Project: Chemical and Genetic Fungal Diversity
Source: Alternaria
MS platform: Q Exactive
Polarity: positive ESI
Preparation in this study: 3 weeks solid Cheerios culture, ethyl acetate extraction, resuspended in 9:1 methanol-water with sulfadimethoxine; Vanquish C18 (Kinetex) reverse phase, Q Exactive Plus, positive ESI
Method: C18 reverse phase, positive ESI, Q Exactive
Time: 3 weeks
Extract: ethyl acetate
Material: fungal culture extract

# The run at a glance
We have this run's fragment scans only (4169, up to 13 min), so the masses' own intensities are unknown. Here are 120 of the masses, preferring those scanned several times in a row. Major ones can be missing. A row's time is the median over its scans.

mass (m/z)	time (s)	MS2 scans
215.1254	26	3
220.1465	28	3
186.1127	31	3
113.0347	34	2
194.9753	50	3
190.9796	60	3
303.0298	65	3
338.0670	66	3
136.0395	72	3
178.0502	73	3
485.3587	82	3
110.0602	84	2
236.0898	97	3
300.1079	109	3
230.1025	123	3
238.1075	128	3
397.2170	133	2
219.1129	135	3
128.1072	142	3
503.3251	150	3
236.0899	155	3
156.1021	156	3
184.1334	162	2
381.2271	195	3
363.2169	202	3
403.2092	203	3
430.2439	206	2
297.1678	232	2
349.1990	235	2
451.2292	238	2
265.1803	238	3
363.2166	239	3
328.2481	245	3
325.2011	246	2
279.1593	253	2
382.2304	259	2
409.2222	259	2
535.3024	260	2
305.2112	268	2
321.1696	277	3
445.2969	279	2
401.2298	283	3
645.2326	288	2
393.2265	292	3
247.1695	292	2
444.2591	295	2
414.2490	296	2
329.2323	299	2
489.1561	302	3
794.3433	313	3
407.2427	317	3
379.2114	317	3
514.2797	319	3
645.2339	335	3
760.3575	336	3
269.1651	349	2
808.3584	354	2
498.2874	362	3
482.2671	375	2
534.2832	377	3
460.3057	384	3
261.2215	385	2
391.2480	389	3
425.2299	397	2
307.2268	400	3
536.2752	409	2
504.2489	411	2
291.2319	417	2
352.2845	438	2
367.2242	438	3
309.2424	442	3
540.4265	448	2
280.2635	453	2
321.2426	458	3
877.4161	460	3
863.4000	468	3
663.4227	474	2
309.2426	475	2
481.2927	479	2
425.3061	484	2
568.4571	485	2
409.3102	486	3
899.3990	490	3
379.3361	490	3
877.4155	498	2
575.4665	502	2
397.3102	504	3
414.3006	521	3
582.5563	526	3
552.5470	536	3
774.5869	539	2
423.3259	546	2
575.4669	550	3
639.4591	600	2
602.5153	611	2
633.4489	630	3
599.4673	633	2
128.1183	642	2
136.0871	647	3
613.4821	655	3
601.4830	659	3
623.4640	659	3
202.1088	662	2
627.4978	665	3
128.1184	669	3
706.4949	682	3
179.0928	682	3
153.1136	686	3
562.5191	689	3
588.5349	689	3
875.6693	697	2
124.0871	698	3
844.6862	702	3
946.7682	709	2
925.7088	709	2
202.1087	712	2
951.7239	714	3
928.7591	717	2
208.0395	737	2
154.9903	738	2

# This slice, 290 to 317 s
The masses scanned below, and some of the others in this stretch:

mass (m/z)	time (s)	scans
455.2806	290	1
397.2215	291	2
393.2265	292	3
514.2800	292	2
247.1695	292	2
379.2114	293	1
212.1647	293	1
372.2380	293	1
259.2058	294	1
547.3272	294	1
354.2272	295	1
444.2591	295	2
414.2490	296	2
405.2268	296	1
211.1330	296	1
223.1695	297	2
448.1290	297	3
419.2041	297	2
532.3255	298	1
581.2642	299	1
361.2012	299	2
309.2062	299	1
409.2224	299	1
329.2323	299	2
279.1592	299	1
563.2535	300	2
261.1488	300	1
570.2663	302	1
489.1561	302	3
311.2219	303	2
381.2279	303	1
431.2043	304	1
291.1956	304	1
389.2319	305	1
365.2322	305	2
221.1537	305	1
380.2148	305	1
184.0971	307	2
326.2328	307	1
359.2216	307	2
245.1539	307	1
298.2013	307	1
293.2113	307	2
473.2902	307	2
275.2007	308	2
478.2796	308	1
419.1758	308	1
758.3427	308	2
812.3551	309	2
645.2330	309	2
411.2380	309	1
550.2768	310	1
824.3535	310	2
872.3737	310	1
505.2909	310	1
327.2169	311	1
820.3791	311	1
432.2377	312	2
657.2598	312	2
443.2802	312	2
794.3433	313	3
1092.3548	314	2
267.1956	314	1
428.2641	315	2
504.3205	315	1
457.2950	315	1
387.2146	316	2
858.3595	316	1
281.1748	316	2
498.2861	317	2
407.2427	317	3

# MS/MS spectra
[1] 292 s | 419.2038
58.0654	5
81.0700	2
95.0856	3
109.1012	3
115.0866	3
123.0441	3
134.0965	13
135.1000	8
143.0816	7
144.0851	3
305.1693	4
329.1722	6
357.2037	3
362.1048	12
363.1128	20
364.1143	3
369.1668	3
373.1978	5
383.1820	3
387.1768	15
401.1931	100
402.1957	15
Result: C21H32NaO7+; most likely C21H32O7 as [M+Na]+. No structure assigned. Confidence 0.83.
Fragment ions:
  329.1722 C18H26NaO4+ (loss of C3H6O3)
  373.1978 C20H30NaO5+ (loss of CH2O2)
  387.1768 C20H28NaO6+ (loss of CH4O)
  401.1931 C21H30NaO6+ (loss of H2O)

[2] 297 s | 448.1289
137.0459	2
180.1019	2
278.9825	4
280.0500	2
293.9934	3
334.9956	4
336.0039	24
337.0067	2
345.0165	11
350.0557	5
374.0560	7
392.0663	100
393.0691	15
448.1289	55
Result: Reads as metal adduct ion. Confidence 0.50.

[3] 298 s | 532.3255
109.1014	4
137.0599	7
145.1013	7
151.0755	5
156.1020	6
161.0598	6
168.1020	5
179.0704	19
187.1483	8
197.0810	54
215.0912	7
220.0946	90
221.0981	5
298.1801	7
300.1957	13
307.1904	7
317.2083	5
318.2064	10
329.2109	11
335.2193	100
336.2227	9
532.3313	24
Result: Best ion formula, uncertain: C28H47NNaO7+. This spectrum alone may not be enough to confirm it. Confidence 0.56.
Fragment ions:
  109.1014 C8H13+
  137.0599 C8H9O2+
  145.1013 C11H13+
  151.0755 C9H11O2+
  156.1020 C8H14NO2+
  161.0598 C10H9O2+
  168.1020 C9H14NO2+
  179.0704 C10H11O3+
  187.1483 C14H19+
  197.0810 C10H13O4+
  215.0912 C10H15O5+
  220.0946 C10H15NNaO3+
  300.1957 C19H26NO2+
  307.1904 C18H27O4+
  317.2083 C18H30NaO3+
  318.2064 C19H28NO3+
  329.2109 C21H29O3+
  335.2193 C18H32NaO4+

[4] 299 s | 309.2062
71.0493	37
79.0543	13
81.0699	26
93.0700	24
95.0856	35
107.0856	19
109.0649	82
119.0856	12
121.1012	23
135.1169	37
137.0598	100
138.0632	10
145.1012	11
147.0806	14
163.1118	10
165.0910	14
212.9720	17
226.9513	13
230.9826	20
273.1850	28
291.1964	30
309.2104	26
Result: The ion is C18H29O4+. Confidence 0.99.
Fragment ions:
  71.0493 C4H7O+
  79.0543 C6H7+
  81.0699 C6H9+
  93.0700 C7H9+
  95.0856 C7H11+
  107.0856 C8H11+
  109.0649 C7H9O+
  119.0856 C9H11+
  135.1169 C10H15+
  137.0598 C8H9O2+
  145.1012 C11H13+
  147.0806 C10H11O+
  163.1118 C11H15O+
  165.0910 C10H13O2+
  273.1850 C18H25O2+ (loss of 2 H2O)
  291.1964 C18H27O3+ (loss of H2O)

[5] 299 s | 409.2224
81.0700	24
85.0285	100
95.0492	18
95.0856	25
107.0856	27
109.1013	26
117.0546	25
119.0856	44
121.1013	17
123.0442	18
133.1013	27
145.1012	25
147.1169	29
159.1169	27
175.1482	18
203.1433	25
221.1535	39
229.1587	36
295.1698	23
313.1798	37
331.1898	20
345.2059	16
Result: C22H33O7+ fits the precursor's mass; [M+H]+ of C22H32O7. Structure not assigned.
Fragment ions:
  81.0700 C6H9+
  85.0285 C4H5O2+
  95.0492 C6H7O+
  95.0856 C7H11+
  107.0856 C8H11+
  109.1013 C8H13+
  117.0546 C5H9O3+
  119.0856 C9H11+
  123.0442 C7H7O2+
  133.1013 C10H13+
  145.1012 C11H13+
  147.1169 C11H15+
  159.1169 C12H15+
  175.1482 C13H19+
  203.1433 C14H19O+
  221.1535 C14H21O2+
  229.1587 C16H21O+
  295.1698 C20H23O2+
  313.1798 C20H25O3+
  331.1898 C20H27O4+ (loss of C2H6O3)
  345.2059 C21H29O4+ (loss of CH2O2 + H2O)

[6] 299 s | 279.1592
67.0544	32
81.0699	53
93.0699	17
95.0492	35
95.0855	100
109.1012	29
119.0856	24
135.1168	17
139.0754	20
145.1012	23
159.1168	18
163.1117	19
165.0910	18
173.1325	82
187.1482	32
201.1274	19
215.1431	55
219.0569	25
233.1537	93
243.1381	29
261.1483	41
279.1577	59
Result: C16H23O4+; most likely C16H22O4 as [M+H]+. No structure assigned. Confidence 0.96.
Fragment ions:
  67.0544 C5H7+
  81.0699 C6H9+
  93.0699 C7H9+
  95.0492 C6H7O+
  95.0855 C7H11+
  109.1012 C8H13+
  119.0856 C9H11+
  135.1168 C10H15+
  139.0754 C8H11O2+
  145.1012 C11H13+
  159.1168 C12H15+
  163.1117 C11H15O+
  165.0910 C10H13O2+
  173.1325 C13H17+
  187.1482 C14H19+ (loss of C2H4O4)
  201.1274 C14H17O+ (loss of C2H6O3)
  215.1431 C15H19O+ (loss of CH2O2 + H2O)
  233.1537 C15H21O2+ (loss of CH2O2)
  243.1381 C16H19O2+ (loss of 2 H2O)
  261.1483 C16H21O3+ (loss of H2O)
  279.1577 C16H23O4+ (precursor)

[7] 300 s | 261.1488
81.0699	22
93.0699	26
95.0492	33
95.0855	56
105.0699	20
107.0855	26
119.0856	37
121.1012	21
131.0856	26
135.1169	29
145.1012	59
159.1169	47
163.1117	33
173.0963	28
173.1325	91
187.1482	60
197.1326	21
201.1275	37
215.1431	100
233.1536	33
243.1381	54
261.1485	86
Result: Appears at about the same time as scan 6, and together they fit one molecule, C16H22O4, as [M+H]+ there and [M+H-H2O]+ here. The ion is then C16H21O3+.
Fragment ions:
  81.0699 C6H9+
  93.0699 C7H9+
  95.0492 C6H7O+
  95.0855 C7H11+
  105.0699 C8H9+
  107.0855 C8H11+
  119.0856 C9H11+
  131.0856 C10H11+
  135.1169 C10H15+
  145.1012 C11H13+
  159.1169 C12H15+
  163.1117 C11H15O+ (loss of C5H6O2)
  173.0963 C12H13O+ (loss of C4H8O2)
  173.1325 C13H17+ (loss of C3H4O3)
  187.1482 C14H19+ (loss of C2H2O3)
  197.1326 C15H17+ (loss of CH2O2 + H2O)
  201.1275 C14H17O+ (loss of C2H4O2)
  215.1431 C15H19O+ (loss of CH2O2)
  233.1536 C15H21O2+ (loss of CO)
  243.1381 C16H19O2+ (loss of H2O)
  261.1485 C16H21O3+ (precursor)

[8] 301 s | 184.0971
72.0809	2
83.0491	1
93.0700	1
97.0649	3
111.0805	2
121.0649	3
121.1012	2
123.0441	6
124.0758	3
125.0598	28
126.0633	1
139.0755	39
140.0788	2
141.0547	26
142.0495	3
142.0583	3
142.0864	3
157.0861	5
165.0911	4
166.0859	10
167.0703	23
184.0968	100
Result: The ion is C9H14NO3+. Confidence 1.00.
Fragment ions:
  72.0809 C4H10N+
  97.0649 C6H9O+ (loss of C3H5NO2)
  111.0805 C7H11O+ (loss of C2H3NO2)
  121.0649 C8H9O+ (loss of CH5NO2)
  123.0441 C7H7O2+ (loss of C2H7NO)
  124.0758 C7H10NO+ (loss of C2H4O2)
  125.0598 C7H9O2+ (loss of C2H5NO)
  139.0755 C8H11O2+ (loss of CH3NO)
  141.0547 C7H9O3+ (loss of C2H5N)
  142.0495 C6H8NO3+ (loss of C3H6)
  142.0864 C7H12NO2+ (loss of C2H2O)
  157.0861 C8H13O3+ (loss of HCN)
  166.0859 C9H12NO2+ (loss of H2O)
  167.0703 C9H11O3+ (loss of NH3)
  184.0968 C9H14NO3+ (precursor)

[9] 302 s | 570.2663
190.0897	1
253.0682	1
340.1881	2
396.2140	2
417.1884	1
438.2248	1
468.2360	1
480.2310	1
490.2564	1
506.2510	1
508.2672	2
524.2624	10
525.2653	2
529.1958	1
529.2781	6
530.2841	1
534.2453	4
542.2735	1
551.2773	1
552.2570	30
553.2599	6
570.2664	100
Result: C29H41NNaO9+; most likely C29H41NO9 as [M+Na]+. No structure assigned. Confidence 0.93.
Fragment ions:
  340.1881 C19H27NNaO3+
  396.2140 C22H31NNaO4+
  506.2510 C28H37NNaO6+ (loss of CH2O2 + H2O)
  508.2672 C28H39NNaO6+ (loss of CH2O3)
  524.2624 C28H39NNaO7+ (loss of CH2O2)
  552.2570 C29H39NNaO8+ (loss of H2O)
  570.2664 C29H41NNaO9+ (precursor)

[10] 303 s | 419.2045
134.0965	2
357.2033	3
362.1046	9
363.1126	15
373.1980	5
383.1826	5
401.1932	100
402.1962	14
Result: C21H32NaO7+; most likely C21H32O7 as [M+Na]+. No structure assigned. Confidence 0.95.
Fragment ions:
  373.1980 C20H30NaO5+ (loss of CH2O2)
  401.1932 C21H30NaO6+ (loss of H2O)

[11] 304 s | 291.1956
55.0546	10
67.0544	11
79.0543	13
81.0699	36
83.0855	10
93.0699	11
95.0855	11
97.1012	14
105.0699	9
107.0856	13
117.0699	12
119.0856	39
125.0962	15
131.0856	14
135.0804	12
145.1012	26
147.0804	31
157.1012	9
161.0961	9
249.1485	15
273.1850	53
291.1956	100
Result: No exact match. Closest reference: FA 18:2;O3 ([M+H-2H2O]+ 293.2111), shifted by -2.0157 (-H2). (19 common, 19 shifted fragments) That gives C18H27O3+. The formula is firmer than the structure.
Fragment ions:
  55.0546 C4H7+
  67.0544 C5H7+
  79.0543 C6H7+
  81.0699 C6H9+
  83.0855 C6H11+
  93.0699 C7H9+
  95.0855 C7H11+
  97.1012 C7H13+
  105.0699 C8H9+
  107.0856 C8H11+
  117.0699 C9H9+
  119.0856 C9H11+
  125.0962 C8H13O+
  131.0856 C10H11+
  135.0804 C9H11O+
  145.1012 C11H13+
  147.0804 C10H11O+
  157.1012 C12H13+
  161.0961 C11H13O+
  273.1850 C18H25O2+ (loss of H2O)
  291.1956 C18H27O3+ (precursor)

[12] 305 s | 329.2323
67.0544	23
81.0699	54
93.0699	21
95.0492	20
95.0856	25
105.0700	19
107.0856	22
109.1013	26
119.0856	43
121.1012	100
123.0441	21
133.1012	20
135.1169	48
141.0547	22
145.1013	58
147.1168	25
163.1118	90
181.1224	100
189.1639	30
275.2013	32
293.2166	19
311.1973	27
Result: The ion is C18H33O5+. Confidence 1.00.
Fragment ions:
  67.0544 C5H7+
  81.0699 C6H9+
  93.0699 C7H9+
  95.0492 C6H7O+
  95.0856 C7H11+
  105.0700 C8H9+
  107.0856 C8H11+
  109.1013 C8H13+
  119.0856 C9H11+
  123.0441 C7H7O2+
  133.1012 C10H13+
  135.1169 C10H15+
  141.0547 C7H9O3+
  145.1013 C11H13+
  147.1168 C11H15+
  163.1118 C11H15O+
  181.1224 C11H17O2+
  275.2013 C18H27O2+ (loss of 3 H2O)

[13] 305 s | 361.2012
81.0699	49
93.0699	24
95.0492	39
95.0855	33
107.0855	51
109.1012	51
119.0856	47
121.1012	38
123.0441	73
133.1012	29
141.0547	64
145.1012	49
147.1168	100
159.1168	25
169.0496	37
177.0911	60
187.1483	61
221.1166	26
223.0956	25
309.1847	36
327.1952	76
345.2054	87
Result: The ion is C21H29O5+. Confidence 1.00.
Fragment ions:
  81.0699 C6H9+
  93.0699 C7H9+
  95.0492 C6H7O+
  95.0855 C7H11+
  107.0855 C8H11+
  109.1012 C8H13+
  119.0856 C9H11+
  123.0441 C7H7O2+
  133.1012 C10H13+
  141.0547 C7H9O3+
  145.1012 C11H13+
  147.1168 C11H15+
  159.1168 C12H15+
  169.0496 C8H9O4+
  177.0911 C11H13O2+
  187.1483 C14H19+
  221.1166 C13H17O3+

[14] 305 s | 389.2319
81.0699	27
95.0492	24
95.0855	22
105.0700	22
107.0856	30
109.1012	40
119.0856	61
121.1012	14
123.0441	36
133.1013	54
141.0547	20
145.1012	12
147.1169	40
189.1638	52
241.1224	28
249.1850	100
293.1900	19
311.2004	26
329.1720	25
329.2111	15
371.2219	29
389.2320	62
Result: The ion is C23H33O5+. Confidence 0.99.
Fragment ions:
  81.0699 C6H9+
  95.0492 C6H7O+
  95.0855 C7H11+
  105.0700 C8H9+
  107.0856 C8H11+
  109.1012 C8H13+
  119.0856 C9H11+
  123.0441 C7H7O2+
  133.1013 C10H13+
  141.0547 C7H9O3+
  145.1012 C11H13+
  147.1169 C11H15+
  189.1638 C14H21+
  241.1224 C16H17O2+
  249.1850 C16H25O2+
  293.1900 C21H25O+
  311.2004 C21H27O2+ (loss of C2H6O3)
  329.2111 C21H29O3+ (loss of C2H4O2)
  371.2219 C23H31O4+ (loss of H2O)
  389.2320 C23H33O5+ (precursor)

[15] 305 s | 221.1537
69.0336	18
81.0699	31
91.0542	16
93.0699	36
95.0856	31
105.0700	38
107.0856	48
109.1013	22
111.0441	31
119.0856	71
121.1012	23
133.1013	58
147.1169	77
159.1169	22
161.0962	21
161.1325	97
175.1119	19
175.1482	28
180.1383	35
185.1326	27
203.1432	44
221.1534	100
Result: The ion is C14H21O2+. Confidence 1.00.
Fragment ions:
  69.0336 C4H5O+
  81.0699 C6H9+
  91.0542 C7H7+
  93.0699 C7H9+
  95.0856 C7H11+
  105.0700 C8H9+
  107.0856 C8H11+
  109.1013 C8H13+
  111.0441 C6H7O2+
  119.0856 C9H11+
  133.1013 C10H13+ (loss of C4H8O2)
  147.1169 C11H15+ (loss of C3H6O2)
  159.1169 C12H15+ (loss of C2H6O2)
  161.0962 C11H13O+ (loss of C3H8O)
  161.1325 C12H17+ (loss of C2H4O2)
  175.1119 C12H15O+ (loss of C2H6O)
  175.1482 C13H19+ (loss of CH2O2)
  185.1326 C14H17+ (loss of 2 H2O)
  203.1432 C14H19O+ (loss of H2O)
  221.1534 C14H21O2+ (precursor)

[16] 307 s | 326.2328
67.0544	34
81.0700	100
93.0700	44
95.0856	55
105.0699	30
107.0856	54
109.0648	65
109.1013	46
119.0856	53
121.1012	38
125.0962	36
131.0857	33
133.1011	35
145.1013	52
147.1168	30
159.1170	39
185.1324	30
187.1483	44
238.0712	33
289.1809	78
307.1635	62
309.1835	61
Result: C18H32NO4+; most likely C18H28O4 as [M+NH4]+. No structure assigned. Confidence 0.95.
Fragment ions:
  67.0544 C5H7+
  81.0700 C6H9+
  93.0700 C7H9+
  95.0856 C7H11+
  105.0699 C8H9+
  107.0856 C8H11+
  109.0648 C7H9O+
  109.1013 C8H13+
  119.0856 C9H11+
  125.0962 C8H13O+
  131.0857 C10H11+
  133.1011 C10H13+
  145.1013 C11H13+
  147.1168 C11H15+
  159.1170 C12H15+

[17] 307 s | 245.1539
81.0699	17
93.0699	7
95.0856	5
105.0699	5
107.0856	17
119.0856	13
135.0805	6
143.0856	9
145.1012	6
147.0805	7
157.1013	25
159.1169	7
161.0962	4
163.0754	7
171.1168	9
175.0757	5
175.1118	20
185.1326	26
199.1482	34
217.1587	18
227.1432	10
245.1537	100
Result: The ion is C16H21O2+. Confidence 1.00.
Fragment ions:
  81.0699 C6H9+
  93.0699 C7H9+
  95.0856 C7H11+
  105.0699 C8H9+
  107.0856 C8H11+
  119.0856 C9H11+
  135.0805 C9H11O+
  143.0856 C11H11+
  145.1012 C11H13+
  147.0805 C10H11O+ (loss of C6H10O)
  157.1013 C12H13+ (loss of C4H8O2)
  159.1169 C12H15+ (loss of C4H6O2)
  161.0962 C11H13O+ (loss of C5H8O)
  163.0754 C10H11O2+ (loss of C6H10)
  171.1168 C13H15+ (loss of C3H6O2)
  175.0757 C11H11O2+ (loss of C5H10)
  175.1118 C12H15O+ (loss of C4H6O)
  185.1326 C14H17+ (loss of C2H4O2)
  199.1482 C15H19+ (loss of CH2O2)
  217.1587 C15H21O+ (loss of CO)
  227.1432 C16H19O+ (loss of H2O)
  245.1537 C16H21O2+ (precursor)

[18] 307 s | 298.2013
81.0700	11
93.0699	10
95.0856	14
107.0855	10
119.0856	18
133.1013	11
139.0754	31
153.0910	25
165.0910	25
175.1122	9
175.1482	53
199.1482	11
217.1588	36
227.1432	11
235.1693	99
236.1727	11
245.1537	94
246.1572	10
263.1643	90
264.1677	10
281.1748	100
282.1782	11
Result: C16H28NO4+; most likely C16H24O4 as [M+NH4]+. No structure assigned. Confidence 0.99.
Fragment ions:
  81.0700 C6H9+
  93.0699 C7H9+
  95.0856 C7H11+
  107.0855 C8H11+
  119.0856 C9H11+
  133.1013 C10H13+
  139.0754 C8H11O2+
  153.0910 C9H13O2+
  165.0910 C10H13O2+
  175.1482 C13H19+
  199.1482 C15H19+
  217.1588 C15H21O+
  227.1432 C16H19O+
  235.1693 C15H23O2+ (loss of CH5NO2)
  245.1537 C16H21O2+ (loss of 2 H2O + NH3)
  263.1643 C16H23O3+ (loss of H2O + NH3)
  281.1748 C16H25O4+ (loss of NH3)

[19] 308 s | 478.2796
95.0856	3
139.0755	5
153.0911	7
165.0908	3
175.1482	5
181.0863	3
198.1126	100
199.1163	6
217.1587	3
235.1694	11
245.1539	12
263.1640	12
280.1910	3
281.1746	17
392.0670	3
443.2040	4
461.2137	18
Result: Best ion formula, uncertain: C26H40NO7+. Confidence 0.79.
Fragment ions:
  139.0755 C8H11O2+
  153.0911 C9H13O2+
  175.1482 C13H19+
  198.1126 C10H16NO3+
  235.1694 C15H23O2+
  245.1539 C16H21O2+
  263.1640 C16H23O3+
  281.1746 C16H25O4+

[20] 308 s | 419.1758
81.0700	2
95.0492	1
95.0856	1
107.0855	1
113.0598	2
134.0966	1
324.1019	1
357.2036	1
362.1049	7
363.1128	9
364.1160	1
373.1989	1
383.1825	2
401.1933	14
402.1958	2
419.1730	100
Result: Mass differences fit C4H8 to 363.1128. Fragments with one fitting formula: 113.0598 C6H9O2+, 95.0856 C7H11+, 95.0492 C6H7O+, 81.0700 C6H9+.

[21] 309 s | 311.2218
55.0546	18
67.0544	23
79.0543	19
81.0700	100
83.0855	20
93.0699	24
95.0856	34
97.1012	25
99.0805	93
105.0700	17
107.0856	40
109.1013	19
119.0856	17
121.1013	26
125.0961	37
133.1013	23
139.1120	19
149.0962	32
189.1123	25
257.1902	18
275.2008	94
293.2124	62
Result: The ion is C18H31O4+. Confidence 1.00.
Fragment ions:
  55.0546 C4H7+
  67.0544 C5H7+
  79.0543 C6H7+
  81.0700 C6H9+
  83.0855 C6H11+
  93.0699 C7H9+
  95.0856 C7H11+
  97.1012 C7H13+
  99.0805 C6H11O+
  105.0700 C8H9+
  107.0856 C8H11+
  109.1013 C8H13+
  119.0856 C9H11+
  125.0961 C8H13O+
  133.1013 C10H13+
  139.1120 C9H15O+
  149.0962 C10H13O+
  189.1123 C9H17O4+
  257.1902 C18H25O+ (loss of 3 H2O)
  275.2008 C18H27O2+ (loss of 2 H2O)

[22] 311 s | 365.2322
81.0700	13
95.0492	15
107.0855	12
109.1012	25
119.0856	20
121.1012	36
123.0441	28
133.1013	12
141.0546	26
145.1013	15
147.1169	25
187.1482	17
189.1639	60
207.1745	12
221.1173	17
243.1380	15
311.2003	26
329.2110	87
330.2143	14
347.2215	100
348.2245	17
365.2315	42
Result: C21H33O5+; most likely C21H32O5 as [M+H]+. No structure assigned. Confidence 0.94.
Fragment ions:
  81.0700 C6H9+
  95.0492 C6H7O+
  107.0855 C8H11+
  109.1012 C8H13+
  119.0856 C9H11+
  123.0441 C7H7O2+
  133.1013 C10H13+
  141.0546 C7H9O3+
  145.1013 C11H13+
  147.1169 C11H15+
  187.1482 C14H19+
  189.1639 C14H21+
  207.1745 C14H23O+
  221.1173 C13H17O3+
  311.2003 C21H27O2+ (loss of 3 H2O)
  329.2110 C21H29O3+ (loss of 2 H2O)
  347.2215 C21H31O4+ (loss of H2O)
  365.2315 C21H33O5+ (precursor)

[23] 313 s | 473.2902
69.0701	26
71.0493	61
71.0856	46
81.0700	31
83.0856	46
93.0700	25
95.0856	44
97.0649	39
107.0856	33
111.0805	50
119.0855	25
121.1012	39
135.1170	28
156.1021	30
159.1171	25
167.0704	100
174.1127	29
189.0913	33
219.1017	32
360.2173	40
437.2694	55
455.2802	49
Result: Mass differences fit H2O to 455.2802, 2 H2O to 437.2694. Fragments with one fitting formula: 174.1127 C8H16NO3+, 167.0704 C9H11O3+, 159.1171 C12H15+, 156.1021 C8H14NO2+, 135.1170 C10H15+, 119.0855 C9H11+, 111.0805 C7H11O+, 107.0856 C8H11+, 97.0649 C6H9O+, 95.0856 C7H11+, 93.0700 C7H9+, 83.0856 C6H11+, 81.0700 C6H9+, 71.0856 C5H11+, 71.0493 C4H7O+, 69.0701 C5H9+.

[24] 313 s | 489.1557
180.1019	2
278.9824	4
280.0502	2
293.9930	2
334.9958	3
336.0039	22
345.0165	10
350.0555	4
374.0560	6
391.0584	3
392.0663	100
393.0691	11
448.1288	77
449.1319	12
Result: Not annotated.

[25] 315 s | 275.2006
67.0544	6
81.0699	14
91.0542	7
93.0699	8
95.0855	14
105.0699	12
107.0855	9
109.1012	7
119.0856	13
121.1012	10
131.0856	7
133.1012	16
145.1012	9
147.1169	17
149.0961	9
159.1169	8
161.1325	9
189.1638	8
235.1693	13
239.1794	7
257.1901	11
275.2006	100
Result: The ion is C18H27O2+. Confidence 1.00. Class: Fatty Acyls.
Fragment ions:
  67.0544 C5H7+
  81.0699 C6H9+
  91.0542 C7H7+
  93.0699 C7H9+
  95.0855 C7H11+
  105.0699 C8H9+
  107.0855 C8H11+
  109.1012 C8H13+
  119.0856 C9H11+
  131.0856 C10H11+
  133.1012 C10H13+
  145.1012 C11H13+
  147.1169 C11H15+
  149.0961 C10H13O+
  159.1169 C12H15+
  161.1325 C12H17+
  189.1638 C14H21+ (loss of C4H6O2)
  235.1693 C15H23O2+ (loss of C3H4)
  239.1794 C18H23+ (loss of 2 H2O)
  257.1901 C18H25O+ (loss of H2O)
  275.2006 C18H27O2+ (precursor)

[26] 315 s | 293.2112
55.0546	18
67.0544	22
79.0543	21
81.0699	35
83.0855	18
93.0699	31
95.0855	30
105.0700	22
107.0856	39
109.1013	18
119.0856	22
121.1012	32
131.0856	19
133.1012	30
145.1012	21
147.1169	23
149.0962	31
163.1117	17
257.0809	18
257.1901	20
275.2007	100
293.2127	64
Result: The ion is C18H29O3+. Confidence 0.99.
Fragment ions:
  55.0546 C4H7+
  67.0544 C5H7+
  79.0543 C6H7+
  81.0699 C6H9+
  83.0855 C6H11+
  93.0699 C7H9+
  95.0855 C7H11+
  105.0700 C8H9+
  107.0856 C8H11+
  109.1013 C8H13+
  119.0856 C9H11+
  131.0856 C10H11+
  133.1012 C10H13+
  145.1012 C11H13+
  147.1169 C11H15+
  149.0962 C10H13O+
  163.1117 C11H15O+
  257.1901 C18H25O+ (loss of 2 H2O)
  275.2007 C18H27O2+ (loss of H2O)
  293.2127 C18H29O3+ (precursor)

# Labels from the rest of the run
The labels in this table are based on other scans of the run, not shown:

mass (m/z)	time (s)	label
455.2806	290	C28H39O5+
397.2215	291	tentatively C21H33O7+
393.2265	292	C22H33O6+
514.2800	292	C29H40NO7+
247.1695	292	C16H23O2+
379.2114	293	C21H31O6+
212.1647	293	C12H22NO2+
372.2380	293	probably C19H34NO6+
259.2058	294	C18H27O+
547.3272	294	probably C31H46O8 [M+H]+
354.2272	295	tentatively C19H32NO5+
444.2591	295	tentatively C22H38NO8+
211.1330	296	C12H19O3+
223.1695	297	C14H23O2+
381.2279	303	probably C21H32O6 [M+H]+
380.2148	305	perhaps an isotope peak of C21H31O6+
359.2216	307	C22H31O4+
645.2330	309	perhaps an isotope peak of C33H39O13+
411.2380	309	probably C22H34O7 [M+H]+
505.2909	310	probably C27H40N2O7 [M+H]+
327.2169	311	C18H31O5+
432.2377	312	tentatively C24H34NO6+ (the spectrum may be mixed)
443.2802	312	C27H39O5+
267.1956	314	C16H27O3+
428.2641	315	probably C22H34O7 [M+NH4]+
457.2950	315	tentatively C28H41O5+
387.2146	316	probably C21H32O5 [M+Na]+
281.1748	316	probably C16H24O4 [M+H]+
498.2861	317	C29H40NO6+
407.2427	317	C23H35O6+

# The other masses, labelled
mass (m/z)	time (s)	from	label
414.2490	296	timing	probably [M+NH4]+ of the molecule that gives 419.2041 (C21H32O7)
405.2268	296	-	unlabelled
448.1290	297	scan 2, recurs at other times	probably a metal adduct ion (perhaps background, or a peak's tail)
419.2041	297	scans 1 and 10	probably C21H32O7 [M+Na]+
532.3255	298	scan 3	tentatively C28H47NNaO7+
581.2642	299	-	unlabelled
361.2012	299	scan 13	C21H29O5+
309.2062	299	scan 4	C18H29O4+, in a PEG-type series, so probably a contaminant
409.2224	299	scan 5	probably C22H32O7 [M+H]+
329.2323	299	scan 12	C18H33O5+
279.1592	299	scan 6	probably C16H22O4 [M+H]+
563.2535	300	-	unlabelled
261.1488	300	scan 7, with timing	probably [M+H-H2O]+ of the molecule that gives 279.1592 (C16H22O4)
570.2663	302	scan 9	probably C29H41NO9 [M+Na]+
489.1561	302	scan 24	unlabelled
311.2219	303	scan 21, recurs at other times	C18H31O4+ (perhaps background, or a peak's tail)
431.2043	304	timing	probably [M+Na]+ of the molecule that gives 409.2224 (C22H32O7)
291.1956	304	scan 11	C18H27O3+
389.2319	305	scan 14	C23H33O5+
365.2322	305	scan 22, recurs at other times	probably C21H32O5 [M+H]+ (perhaps background, or a peak's tail)
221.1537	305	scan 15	C14H21O2+, in a PEG-type series, so probably a contaminant
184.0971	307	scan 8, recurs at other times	C9H14NO3+ (perhaps background, or a peak's tail)
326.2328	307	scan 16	probably C18H28O4 [M+NH4]+
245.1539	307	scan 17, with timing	probably [M+H-2H2O]+ of the molecule that gives 298.2013 (C16H24O4)
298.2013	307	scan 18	probably C16H24O4 [M+NH4]+
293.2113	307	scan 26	C18H29O3+
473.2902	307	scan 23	unlabelled
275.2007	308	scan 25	C18H27O2+
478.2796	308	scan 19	tentatively C26H40NO7+
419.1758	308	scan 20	unlabelled
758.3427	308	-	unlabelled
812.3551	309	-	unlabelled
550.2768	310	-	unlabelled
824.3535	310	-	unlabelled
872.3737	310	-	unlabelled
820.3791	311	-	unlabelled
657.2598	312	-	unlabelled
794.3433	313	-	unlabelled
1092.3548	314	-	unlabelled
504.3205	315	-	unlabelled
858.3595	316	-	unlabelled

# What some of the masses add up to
- At 297 s, 2 masses probably come from one molecule, C21H32O7: 419.2041 [M+Na]+ and 414.2490 [M+NH4]+.
- At 299 s, 2 masses probably come from one molecule, C22H32O7: 409.2224 [M+H]+ and 431.2043 [M+Na]+.
- At 299 s, 2 masses probably come from one molecule, C16H22O4: 279.1592 [M+H]+ and 261.1488 [M+H-H2O]+.
- At 307 s, 2 masses probably come from one molecule, C16H24O4: 298.2013 [M+NH4]+ and 245.1539 [M+H-2H2O]+.